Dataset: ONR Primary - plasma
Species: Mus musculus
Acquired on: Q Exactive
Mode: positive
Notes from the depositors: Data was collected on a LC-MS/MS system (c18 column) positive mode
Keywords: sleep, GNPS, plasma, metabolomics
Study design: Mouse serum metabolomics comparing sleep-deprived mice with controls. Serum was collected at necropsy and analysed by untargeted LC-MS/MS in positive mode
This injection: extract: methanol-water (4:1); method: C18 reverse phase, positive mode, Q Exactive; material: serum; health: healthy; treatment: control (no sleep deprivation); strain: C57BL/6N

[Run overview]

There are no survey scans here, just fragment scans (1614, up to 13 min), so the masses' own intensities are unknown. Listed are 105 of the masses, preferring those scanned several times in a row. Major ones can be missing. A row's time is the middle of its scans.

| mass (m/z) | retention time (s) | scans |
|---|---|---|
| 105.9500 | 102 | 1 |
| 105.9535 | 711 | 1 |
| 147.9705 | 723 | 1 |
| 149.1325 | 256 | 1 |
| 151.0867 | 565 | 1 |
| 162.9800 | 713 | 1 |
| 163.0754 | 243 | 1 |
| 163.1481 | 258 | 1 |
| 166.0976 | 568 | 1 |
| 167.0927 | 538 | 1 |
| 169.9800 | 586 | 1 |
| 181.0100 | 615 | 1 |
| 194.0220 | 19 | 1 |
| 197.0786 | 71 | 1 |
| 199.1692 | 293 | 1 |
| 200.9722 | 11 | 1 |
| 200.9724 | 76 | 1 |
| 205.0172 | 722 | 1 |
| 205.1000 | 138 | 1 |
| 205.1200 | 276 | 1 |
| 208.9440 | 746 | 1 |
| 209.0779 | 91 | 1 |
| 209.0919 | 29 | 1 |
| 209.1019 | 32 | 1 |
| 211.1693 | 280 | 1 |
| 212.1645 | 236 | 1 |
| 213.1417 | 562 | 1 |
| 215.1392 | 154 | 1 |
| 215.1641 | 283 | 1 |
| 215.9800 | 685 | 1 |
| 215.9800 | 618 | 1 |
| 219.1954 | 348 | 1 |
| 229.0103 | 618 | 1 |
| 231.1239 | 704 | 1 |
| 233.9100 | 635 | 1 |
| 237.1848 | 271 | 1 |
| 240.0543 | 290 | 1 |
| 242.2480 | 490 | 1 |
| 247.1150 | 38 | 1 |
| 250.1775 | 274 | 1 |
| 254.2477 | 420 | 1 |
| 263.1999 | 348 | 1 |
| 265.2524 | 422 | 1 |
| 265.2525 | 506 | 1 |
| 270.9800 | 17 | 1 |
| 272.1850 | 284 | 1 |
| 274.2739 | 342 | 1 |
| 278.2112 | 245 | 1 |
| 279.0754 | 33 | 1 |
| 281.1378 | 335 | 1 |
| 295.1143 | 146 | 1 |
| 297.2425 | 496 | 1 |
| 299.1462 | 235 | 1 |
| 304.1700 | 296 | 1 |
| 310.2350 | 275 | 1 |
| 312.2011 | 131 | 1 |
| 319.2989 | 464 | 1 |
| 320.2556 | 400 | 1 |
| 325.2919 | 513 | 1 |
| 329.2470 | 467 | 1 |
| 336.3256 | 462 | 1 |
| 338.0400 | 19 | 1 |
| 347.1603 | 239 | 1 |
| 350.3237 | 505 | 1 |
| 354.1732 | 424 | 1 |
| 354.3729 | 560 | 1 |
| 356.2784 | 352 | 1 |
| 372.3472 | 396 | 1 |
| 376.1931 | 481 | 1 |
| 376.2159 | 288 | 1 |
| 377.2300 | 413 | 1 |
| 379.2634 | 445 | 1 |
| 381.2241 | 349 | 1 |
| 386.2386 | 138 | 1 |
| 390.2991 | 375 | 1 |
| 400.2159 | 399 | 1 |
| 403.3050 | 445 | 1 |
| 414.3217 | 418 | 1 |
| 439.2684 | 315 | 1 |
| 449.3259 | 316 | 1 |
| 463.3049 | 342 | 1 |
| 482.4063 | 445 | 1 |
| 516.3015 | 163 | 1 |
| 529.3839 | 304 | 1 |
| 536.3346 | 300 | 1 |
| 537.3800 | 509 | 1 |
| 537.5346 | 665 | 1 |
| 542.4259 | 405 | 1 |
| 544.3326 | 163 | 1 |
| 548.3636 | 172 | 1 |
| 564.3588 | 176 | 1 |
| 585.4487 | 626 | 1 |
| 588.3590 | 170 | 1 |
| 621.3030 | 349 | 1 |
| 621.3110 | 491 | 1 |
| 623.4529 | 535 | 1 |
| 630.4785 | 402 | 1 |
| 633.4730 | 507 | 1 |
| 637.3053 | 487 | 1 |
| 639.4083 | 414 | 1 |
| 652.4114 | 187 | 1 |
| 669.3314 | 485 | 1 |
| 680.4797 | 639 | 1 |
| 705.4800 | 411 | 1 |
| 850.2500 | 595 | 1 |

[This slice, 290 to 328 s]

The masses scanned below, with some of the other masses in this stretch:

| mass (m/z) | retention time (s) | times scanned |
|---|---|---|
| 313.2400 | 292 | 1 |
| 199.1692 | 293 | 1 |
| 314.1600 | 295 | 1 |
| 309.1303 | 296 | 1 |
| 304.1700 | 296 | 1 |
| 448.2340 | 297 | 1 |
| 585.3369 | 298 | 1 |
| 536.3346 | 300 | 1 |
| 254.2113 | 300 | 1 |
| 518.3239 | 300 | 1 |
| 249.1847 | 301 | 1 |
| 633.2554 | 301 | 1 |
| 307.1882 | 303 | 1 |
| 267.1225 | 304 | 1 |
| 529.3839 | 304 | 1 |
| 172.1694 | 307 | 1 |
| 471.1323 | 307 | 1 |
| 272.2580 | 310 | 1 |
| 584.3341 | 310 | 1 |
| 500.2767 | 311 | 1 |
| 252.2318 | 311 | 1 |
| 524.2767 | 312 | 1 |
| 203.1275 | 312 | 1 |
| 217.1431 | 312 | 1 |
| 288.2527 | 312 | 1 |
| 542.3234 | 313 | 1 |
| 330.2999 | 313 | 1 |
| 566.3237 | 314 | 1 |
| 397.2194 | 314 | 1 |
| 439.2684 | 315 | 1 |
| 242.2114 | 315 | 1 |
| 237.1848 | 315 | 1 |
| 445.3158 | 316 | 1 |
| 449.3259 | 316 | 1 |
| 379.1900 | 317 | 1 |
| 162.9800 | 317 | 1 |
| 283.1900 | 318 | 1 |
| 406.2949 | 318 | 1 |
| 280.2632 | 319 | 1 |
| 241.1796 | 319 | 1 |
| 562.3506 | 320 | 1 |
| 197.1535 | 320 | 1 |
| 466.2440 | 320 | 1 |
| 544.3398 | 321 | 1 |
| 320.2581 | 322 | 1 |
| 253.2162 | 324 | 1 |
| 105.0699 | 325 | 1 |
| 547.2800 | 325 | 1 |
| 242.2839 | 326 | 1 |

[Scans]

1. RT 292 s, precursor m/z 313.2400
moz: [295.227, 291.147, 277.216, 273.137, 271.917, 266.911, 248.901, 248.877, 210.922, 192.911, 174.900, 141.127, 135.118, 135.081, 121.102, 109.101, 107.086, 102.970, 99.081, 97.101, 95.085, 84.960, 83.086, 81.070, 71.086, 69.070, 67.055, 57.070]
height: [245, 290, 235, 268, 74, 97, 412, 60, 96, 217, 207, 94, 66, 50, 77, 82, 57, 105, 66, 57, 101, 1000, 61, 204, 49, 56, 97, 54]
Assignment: By mass alone: 135.118 C10H15+, 121.102 C9H13+, 109.101 C8H13+, 107.086 C8H11+, 99.081 C6H11O+, 97.101 C7H13+, 95.085 C7H11+, 83.086 C6H11+, 81.070 C6H9+, 69.070 C5H9+, 67.055 C5H7+, 57.070 C4H9+.

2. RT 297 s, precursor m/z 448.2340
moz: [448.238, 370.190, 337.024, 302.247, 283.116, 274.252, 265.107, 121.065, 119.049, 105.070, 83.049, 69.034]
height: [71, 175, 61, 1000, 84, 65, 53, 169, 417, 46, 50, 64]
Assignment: By mass alone: 121.065 C8H9O+, 69.034 C4H5O+.

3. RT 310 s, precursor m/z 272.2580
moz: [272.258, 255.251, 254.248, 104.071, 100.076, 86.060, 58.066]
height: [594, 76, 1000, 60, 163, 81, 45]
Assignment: C16H34NO2+; most likely C16H33NO2 as [M+H]+. No structure assigned.
Chance of each structure for C16H33NO2 [M+H]+: 11% CCCCCCCCCCCCN1CCOC(O)C1 (in silico) | 89% other
Fragment ions: 58.066 C3H8N+ | 86.060 C4H8NO+ | 100.076 C5H10NO+ | 104.071 C4H10NO2+ | 254.248 C16H32NO+ loss of H2O | 272.258 precursor

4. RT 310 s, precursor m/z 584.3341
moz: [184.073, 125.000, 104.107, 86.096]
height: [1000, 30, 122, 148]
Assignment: A weak lead: LPC 22:6;O, C30H50NO8P, [M+H]+.
Fragment ions: 86.096 C5H12N+ | 104.107 C5H14NO+ | 184.073 C5H15NO4P+

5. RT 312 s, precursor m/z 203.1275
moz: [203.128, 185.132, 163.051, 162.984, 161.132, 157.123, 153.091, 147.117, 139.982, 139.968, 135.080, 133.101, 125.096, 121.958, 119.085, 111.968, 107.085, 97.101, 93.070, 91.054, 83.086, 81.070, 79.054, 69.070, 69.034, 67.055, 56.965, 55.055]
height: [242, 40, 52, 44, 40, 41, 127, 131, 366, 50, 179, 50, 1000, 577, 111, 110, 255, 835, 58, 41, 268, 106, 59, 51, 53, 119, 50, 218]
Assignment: C10H19O4+; most likely C10H18O4 as [M+H]+. No structure assigned.
Chance of each structure for C10H18O4 [M+H]+: 46% COC(=O)CCCCCCCC(=O)O | 21% Sebacic acid, O=C(O)CCCCCCCCC(=O)O | 33% other
Fragment ions: 55.055 C4H7+ | 67.055 C5H7+ | 69.034 C4H5O+ | 69.070 C5H9+ | 79.054 C6H7+ | 81.070 C6H9+ | 83.086 C6H11+ | 91.054 C7H7+ | 93.070 C7H9+ | 97.101 C7H13+ | 107.085 C8H11+ | 119.085 C9H11+ | 125.096 C8H13O+ loss of C2H6O3 | 135.080 C9H11O+ | 153.091 C9H13O2+ | 157.123 C9H17O2+ loss of CH2O2 | 203.128 precursor

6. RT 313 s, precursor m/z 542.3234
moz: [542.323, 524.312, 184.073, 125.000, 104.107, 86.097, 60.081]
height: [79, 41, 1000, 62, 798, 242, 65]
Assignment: Fragments are those of a lysophosphatidylcholine. Mass fits LPC 20:5, C28H48NO7P, as [M+H]+.
Fragment ions: 60.081 C3H10N+ | 86.097 C5H12N+ | 104.107 C5H14NO+ | 125.000 C2H6O4P+ | 184.073 C5H15NO4P+ | 524.312 C28H47NO6P+ loss of H2O | 542.323 precursor

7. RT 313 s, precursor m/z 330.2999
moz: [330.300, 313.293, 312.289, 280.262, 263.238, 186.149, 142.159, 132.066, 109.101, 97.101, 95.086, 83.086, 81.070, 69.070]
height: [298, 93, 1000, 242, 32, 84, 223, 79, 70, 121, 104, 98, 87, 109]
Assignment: C19H40NO3+; most likely C19H39NO3 as [M+H]+. No structure assigned.
Chance of each structure for C19H39NO3 [M+H]+: 6% CCCCCCCCC(N)C(O)CCCCCCCC(=O)OC (in silico) | 6% methyl 9-amino-10-hydroxyoctadecanoate, CCCCCCCCC(O)C(N)CCCCCCCC(=O)OC | 88% other
Fragment ions: 69.070 C5H9+ | 81.070 C6H9+ | 83.086 C6H11+ | 95.086 C7H11+ | 97.101 C7H13+ | 109.101 C8H13+ | 132.066 C5H10NO3+ | 142.159 C9H20N+ | 186.149 C10H20NO2+ | 280.262 C18H34NO+ | 312.289 C19H38NO2+ loss of H2O | 330.300 precursor

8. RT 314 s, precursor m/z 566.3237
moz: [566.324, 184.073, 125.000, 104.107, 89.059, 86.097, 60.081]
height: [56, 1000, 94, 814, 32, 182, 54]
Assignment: Comes out with scan 4, and together they fit one molecule, C30H50NO8P, as [M+H]+ there and [M+H-H2O]+ here. Going by this scan only: Ion formula C28H50NNaO7P+; adduct and structure open. Likely class: Glycerophospholipids.
Fragment ions: 60.081 C3H10N+ | 86.097 C5H12N+ | 104.107 C5H14NO+ | 566.324 precursor

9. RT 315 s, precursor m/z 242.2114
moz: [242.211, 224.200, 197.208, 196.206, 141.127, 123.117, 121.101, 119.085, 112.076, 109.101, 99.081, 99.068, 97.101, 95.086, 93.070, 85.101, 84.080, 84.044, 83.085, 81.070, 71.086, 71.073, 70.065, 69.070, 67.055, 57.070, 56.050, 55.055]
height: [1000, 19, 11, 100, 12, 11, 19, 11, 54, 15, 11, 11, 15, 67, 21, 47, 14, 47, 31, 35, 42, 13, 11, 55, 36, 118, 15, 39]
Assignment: Ion formula C14H28NO2+; adduct and structure open.
Fragment ions: 55.055 C4H7+ | 56.050 C3H6N+ | 57.070 C4H9+ | 67.055 C5H7+ | 69.070 C5H9+ | 70.065 C4H8N+ | 71.086 C5H11+ | 81.070 C6H9+ | 83.085 C6H11+ | 84.044 C4H6NO+ | 84.080 C5H10N+ | 85.101 C6H13+ | 93.070 C7H9+ | 95.086 C7H11+ | 97.101 C7H13+ | 99.081 C6H11O+ | 109.101 C8H13+ | 112.076 C6H10NO+ | 119.085 C9H11+ | 121.101 C9H13+ | 123.117 C9H15+ | 141.127 C9H17O+ | 196.206 C13H26N+ loss of CH2O2 | 224.200 C14H26NO+ loss of H2O | 242.211 precursor

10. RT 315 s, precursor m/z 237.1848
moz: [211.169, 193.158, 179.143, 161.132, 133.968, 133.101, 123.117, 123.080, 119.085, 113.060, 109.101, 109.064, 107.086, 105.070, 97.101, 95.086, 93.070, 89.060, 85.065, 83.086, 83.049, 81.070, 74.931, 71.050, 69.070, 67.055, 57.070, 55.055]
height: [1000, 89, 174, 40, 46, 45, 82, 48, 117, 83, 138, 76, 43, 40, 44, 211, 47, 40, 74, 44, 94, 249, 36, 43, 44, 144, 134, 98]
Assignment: Ion formula C15H25O2+; adduct and structure open.
Fragment ions: 55.055 C4H7+ | 57.070 C4H9+ | 67.055 C5H7+ | 69.070 C5H9+ | 71.050 C4H7O+ | 81.070 C6H9+ | 83.049 C5H7O+ | 83.086 C6H11+ | 85.065 C5H9O+ | 93.070 C7H9+ | 95.086 C7H11+ | 97.101 C7H13+ | 105.070 C8H9+ | 107.086 C8H11+ | 109.064 C7H9O+ | 109.101 C8H13+ | 113.060 C6H9O2+ | 119.085 C9H11+ | 123.080 C8H11O+ | 123.117 C9H15+ | 133.101 C10H13+ | 161.132 C12H17+ loss of C3H8O2 | 179.143 C12H19O+ loss of C3H6O | 193.158 C13H21O+ loss of C2H4O | 211.169 C13H23O2+ loss of C2H2

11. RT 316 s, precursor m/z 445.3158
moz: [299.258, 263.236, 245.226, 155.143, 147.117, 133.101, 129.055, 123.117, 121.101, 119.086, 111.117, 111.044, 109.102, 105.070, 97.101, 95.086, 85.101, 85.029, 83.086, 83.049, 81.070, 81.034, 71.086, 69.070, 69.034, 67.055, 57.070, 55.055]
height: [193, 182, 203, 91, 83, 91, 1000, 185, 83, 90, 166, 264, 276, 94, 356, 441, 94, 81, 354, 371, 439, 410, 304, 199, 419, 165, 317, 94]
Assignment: Ion formula C24H45O7+; adduct and structure open.
Fragment ions: 55.055 C4H7+ | 57.070 C4H9+ | 67.055 C5H7+ | 69.034 C4H5O+ | 69.070 C5H9+ | 71.086 C5H11+ | 81.034 C5H5O+ | 81.070 C6H9+ | 83.049 C5H7O+ | 83.086 C6H11+ | 85.029 C4H5O2+ | 85.101 C6H13+ | 95.086 C7H11+ | 97.101 C7H13+ | 105.070 C8H9+ | 109.102 C8H13+ | 111.044 C6H7O2+ | 111.117 C8H15+ | 119.086 C9H11+ | 121.101 C9H13+ | 123.117 C9H15+ | 129.055 C6H9O3+ | 133.101 C10H13+ | 147.117 C11H15+ | 155.143 C10H19O+ | 263.236 C18H31O+ | 299.258 C18H35O3+

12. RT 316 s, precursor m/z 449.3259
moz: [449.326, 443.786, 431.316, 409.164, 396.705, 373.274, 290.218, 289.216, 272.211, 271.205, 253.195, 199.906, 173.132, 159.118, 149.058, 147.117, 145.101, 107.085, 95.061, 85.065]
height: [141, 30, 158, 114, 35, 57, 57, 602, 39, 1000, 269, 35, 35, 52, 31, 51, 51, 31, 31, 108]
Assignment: Ion formula C27H45O5+; adduct and structure open. Likely class: Steroids and steroid derivatives.
Fragment ions: 85.065 C5H9O+ | 145.101 C11H13+ | 147.117 C11H15+ | 159.118 C12H15+ | 271.205 C19H27O+ | 289.216 C19H29O2+ | 373.274 C24H37O3+ loss of C3H8O2 | 431.316 C27H43O4+ loss of H2O | 449.326 precursor

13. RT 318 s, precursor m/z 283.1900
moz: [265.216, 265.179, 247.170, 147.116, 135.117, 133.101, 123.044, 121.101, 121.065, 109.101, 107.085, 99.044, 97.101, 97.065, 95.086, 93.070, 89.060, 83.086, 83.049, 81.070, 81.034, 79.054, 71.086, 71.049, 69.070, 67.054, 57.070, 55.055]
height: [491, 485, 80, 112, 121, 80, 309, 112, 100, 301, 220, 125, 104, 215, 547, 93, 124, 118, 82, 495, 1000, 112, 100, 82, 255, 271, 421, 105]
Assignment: Ion formula C16H27O4+; adduct and structure open.
Fragment ions: 55.055 C4H7+ | 57.070 C4H9+ | 67.054 C5H7+ | 69.070 C5H9+ | 71.049 C4H7O+ | 71.086 C5H11+ | 79.054 C6H7+ | 81.034 C5H5O+ | 81.070 C6H9+ | 83.049 C5H7O+ | 83.086 C6H11+ | 93.070 C7H9+ | 95.086 C7H11+ | 97.065 C6H9O+ | 97.101 C7H13+ | 99.044 C5H7O2+ | 107.085 C8H11+ | 109.101 C8H13+ | 121.065 C8H9O+ | 121.101 C9H13+ | 123.044 C7H7O2+ | 133.101 C10H13+ | 135.117 C10H15+ | 147.116 C11H15+ | 247.170 C16H23O2+ loss of 2 H2O | 265.179 C16H25O3+ loss of H2O

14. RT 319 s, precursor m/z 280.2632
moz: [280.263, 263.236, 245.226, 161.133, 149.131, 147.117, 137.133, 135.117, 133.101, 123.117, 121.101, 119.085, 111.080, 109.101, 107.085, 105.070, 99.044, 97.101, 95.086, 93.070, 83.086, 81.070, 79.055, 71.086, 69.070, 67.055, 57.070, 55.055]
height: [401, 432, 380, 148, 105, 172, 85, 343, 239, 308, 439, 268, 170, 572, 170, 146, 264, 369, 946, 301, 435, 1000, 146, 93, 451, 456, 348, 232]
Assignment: Ion formula C18H34NO+; adduct and structure open. Likely class: Fatty Acyls.
Fragment ions: 55.055 C4H7+ | 57.070 C4H9+ | 67.055 C5H7+ | 69.070 C5H9+ | 71.086 C5H11+ | 79.055 C6H7+ | 81.070 C6H9+ | 83.086 C6H11+ | 93.070 C7H9+ | 95.086 C7H11+ | 97.101 C7H13+ | 105.070 C8H9+ | 107.085 C8H11+ | 109.101 C8H13+ | 111.080 C7H11O+ | 119.085 C9H11+ | 121.101 C9H13+ | 123.117 C9H15+ | 133.101 C10H13+ | 135.117 C10H15+ | 137.133 C10H17+ | 147.117 C11H15+ | 245.226 C18H29+ loss of H2O + NH3 | 280.263 precursor

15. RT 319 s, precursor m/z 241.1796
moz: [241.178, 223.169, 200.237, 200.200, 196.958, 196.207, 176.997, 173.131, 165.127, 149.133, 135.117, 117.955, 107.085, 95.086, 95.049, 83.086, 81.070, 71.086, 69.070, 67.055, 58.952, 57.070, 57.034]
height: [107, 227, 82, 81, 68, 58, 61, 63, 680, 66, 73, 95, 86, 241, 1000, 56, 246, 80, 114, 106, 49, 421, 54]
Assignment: Ion formula C14H25O3+; adduct and structure open.
Fragment ions: 57.034 C3H5O+ | 57.070 C4H9+ | 67.055 C5H7+ | 69.070 C5H9+ | 71.086 C5H11+ | 81.070 C6H9+ | 83.086 C6H11+ | 95.049 C6H7O+ | 95.086 C7H11+ | 107.085 C8H11+ | 135.117 C10H15+ | 149.133 C11H17+ loss of C3H8O3 | 165.127 C11H17O+ loss of C3H8O2 | 223.169 C14H23O2+ loss of H2O | 241.178 precursor

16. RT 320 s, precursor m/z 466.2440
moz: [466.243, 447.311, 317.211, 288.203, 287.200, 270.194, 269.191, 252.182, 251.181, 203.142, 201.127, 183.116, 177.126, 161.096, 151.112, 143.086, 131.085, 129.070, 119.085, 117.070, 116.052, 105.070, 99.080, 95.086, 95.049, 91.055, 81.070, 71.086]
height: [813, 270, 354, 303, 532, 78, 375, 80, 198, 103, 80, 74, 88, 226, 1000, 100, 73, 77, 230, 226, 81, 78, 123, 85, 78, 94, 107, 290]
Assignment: By mass alone: 151.112 C10H15O+, 143.086 C11H11+, 131.085 C10H11+, 129.070 C10H9+, 119.085 C9H11+, 117.070 C9H9+, 105.070 C8H9+, 99.080 C6H11O+, 95.086 C7H11+, 95.049 C6H7O+, 91.055 C7H7+, 81.070 C6H9+, 71.086 C5H11+.

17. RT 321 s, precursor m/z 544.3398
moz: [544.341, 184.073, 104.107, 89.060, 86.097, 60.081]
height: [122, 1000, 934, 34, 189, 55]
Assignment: Fragments are those of a lysophosphatidylcholine. Mass fits LPC 20:4, C28H50NO7P, as [M+H]+.
Fragment ions: 60.081 C3H10N+ | 86.097 C5H12N+ | 104.107 C5H14NO+ | 184.073 C5H15NO4P+ | 544.341 precursor

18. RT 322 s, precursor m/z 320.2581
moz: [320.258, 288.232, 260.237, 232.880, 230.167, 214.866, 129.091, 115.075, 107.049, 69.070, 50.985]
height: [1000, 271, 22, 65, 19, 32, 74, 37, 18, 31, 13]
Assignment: Ion formula C20H34NO2+; adduct and structure open.
Chance of each structure for C20H33NO2 [M+H]+: 18% methyl 4-(dodecylamino)benzoate, CCCCCCCCCCCCNc1ccc(C(=O)OC)cc1 | 82% other
Fragment ions: 69.070 C5H9+ | 107.049 C7H7O+ | 115.075 C6H11O2+ | 129.091 C7H13O2+ | 260.237 C18H30N+ loss of C2H4O2 | 288.232 C19H30NO+ loss of CH4O | 320.258 precursor

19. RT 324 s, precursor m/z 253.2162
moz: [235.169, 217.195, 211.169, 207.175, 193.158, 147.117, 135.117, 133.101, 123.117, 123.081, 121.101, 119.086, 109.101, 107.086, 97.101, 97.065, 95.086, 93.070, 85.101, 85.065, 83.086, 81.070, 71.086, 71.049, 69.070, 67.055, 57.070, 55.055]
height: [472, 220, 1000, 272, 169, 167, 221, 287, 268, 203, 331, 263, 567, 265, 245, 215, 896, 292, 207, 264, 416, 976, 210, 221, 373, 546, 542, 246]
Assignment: Ion formula C16H29O2+; adduct and structure open.
Fragment ions: 55.055 C4H7+ | 57.070 C4H9+ | 67.055 C5H7+ | 69.070 C5H9+ | 71.049 C4H7O+ | 71.086 C5H11+ | 81.070 C6H9+ | 83.086 C6H11+ | 85.065 C5H9O+ | 85.101 C6H13+ | 93.070 C7H9+ | 95.086 C7H11+ | 97.065 C6H9O+ | 97.101 C7H13+ | 107.086 C8H11+ | 109.101 C8H13+ | 119.086 C9H11+ | 121.101 C9H13+ | 123.081 C8H11O+ | 123.117 C9H15+ | 133.101 C10H13+ | 135.117 C10H15+ | 193.158 C13H21O+ loss of C3H8O | 207.175 C14H23O+ loss of C2H6O | 211.169 C13H23O2+ loss of C3H6 | 217.195 C16H25+ loss of 2 H2O

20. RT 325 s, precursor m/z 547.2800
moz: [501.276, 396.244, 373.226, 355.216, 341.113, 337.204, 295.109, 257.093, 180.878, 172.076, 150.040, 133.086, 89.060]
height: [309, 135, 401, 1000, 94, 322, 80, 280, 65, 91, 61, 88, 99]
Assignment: Tentative composition C28H45NaO7P+. Another ion of the same compound would help confirm this.
Fragment ions: 341.113 C14H23NaO6P+ | 501.276 C27H43NaO5P+ loss of CH2O2

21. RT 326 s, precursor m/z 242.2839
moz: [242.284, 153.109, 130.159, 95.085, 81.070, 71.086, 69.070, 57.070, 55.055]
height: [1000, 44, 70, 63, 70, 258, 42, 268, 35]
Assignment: Ion formula C16H36N+; adduct and structure open. Likely class: Organonitrogen compounds.
Fragment ions: 55.055 C4H7+ | 57.070 C4H9+ | 69.070 C5H9+ | 71.086 C5H11+ | 130.159 C8H20N+ | 242.284 precursor

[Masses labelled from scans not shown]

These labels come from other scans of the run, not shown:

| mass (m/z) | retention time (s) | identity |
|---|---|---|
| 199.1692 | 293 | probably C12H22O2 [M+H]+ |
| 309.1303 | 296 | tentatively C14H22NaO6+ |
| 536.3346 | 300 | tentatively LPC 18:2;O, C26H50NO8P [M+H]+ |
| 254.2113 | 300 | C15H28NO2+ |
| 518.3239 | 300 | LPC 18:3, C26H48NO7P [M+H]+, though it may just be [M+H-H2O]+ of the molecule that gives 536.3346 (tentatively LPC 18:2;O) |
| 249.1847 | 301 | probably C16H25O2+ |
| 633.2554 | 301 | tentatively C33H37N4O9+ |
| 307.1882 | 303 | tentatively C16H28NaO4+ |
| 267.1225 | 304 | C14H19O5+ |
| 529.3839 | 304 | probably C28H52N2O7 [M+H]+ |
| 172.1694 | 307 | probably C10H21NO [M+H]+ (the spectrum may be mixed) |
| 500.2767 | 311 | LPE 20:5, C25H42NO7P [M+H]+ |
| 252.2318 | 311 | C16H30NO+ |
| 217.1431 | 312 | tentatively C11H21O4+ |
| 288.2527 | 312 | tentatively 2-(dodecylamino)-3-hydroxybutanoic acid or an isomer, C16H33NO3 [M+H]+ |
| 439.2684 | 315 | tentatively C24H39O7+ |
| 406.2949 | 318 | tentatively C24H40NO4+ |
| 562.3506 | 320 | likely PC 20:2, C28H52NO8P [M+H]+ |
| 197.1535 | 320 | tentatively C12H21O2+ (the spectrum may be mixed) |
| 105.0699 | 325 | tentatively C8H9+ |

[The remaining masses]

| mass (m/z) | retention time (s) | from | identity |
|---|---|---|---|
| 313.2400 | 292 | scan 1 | no label |
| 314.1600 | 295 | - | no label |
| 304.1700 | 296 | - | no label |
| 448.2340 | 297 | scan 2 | no label |
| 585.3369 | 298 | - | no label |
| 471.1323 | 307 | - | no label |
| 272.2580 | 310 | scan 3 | probably C16H33NO2 [M+H]+ |
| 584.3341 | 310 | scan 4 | tentatively LPC 22:6;O, C30H50NO8P [M+H]+ |
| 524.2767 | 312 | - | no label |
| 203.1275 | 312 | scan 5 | probably C10H18O4 [M+H]+ |
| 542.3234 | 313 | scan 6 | LPC 20:5, C28H48NO7P [M+H]+ |
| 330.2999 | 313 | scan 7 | probably C19H39NO3 [M+H]+ |
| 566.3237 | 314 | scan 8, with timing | C28H50NNaO7P+, though it may just be [M+H-H2O]+ of the molecule that gives 584.3341 (tentatively LPC 22:6;O) |
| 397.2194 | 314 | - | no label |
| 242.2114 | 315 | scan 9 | C14H28NO2+ |
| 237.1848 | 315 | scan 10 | C15H25O2+ |
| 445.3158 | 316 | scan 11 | C24H45O7+ |
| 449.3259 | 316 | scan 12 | C27H45O5+ |
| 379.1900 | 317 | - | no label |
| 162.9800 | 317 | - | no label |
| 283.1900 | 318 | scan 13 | C16H27O4+ |
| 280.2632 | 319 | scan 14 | C18H34NO+ |
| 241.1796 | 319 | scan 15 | C14H25O3+ |
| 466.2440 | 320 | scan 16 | no label |
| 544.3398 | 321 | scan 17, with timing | LPC 20:4, C28H50NO7P [M+H]+, though it may just be [M+H-H2O]+ of the molecule that gives 562.3506 (likely PC 20:2) |
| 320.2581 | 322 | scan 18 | C20H34NO2+ |
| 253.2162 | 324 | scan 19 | C16H29O2+ |
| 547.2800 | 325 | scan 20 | tentatively C28H45NaO7P+ |
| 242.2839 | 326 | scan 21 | C16H36N+ |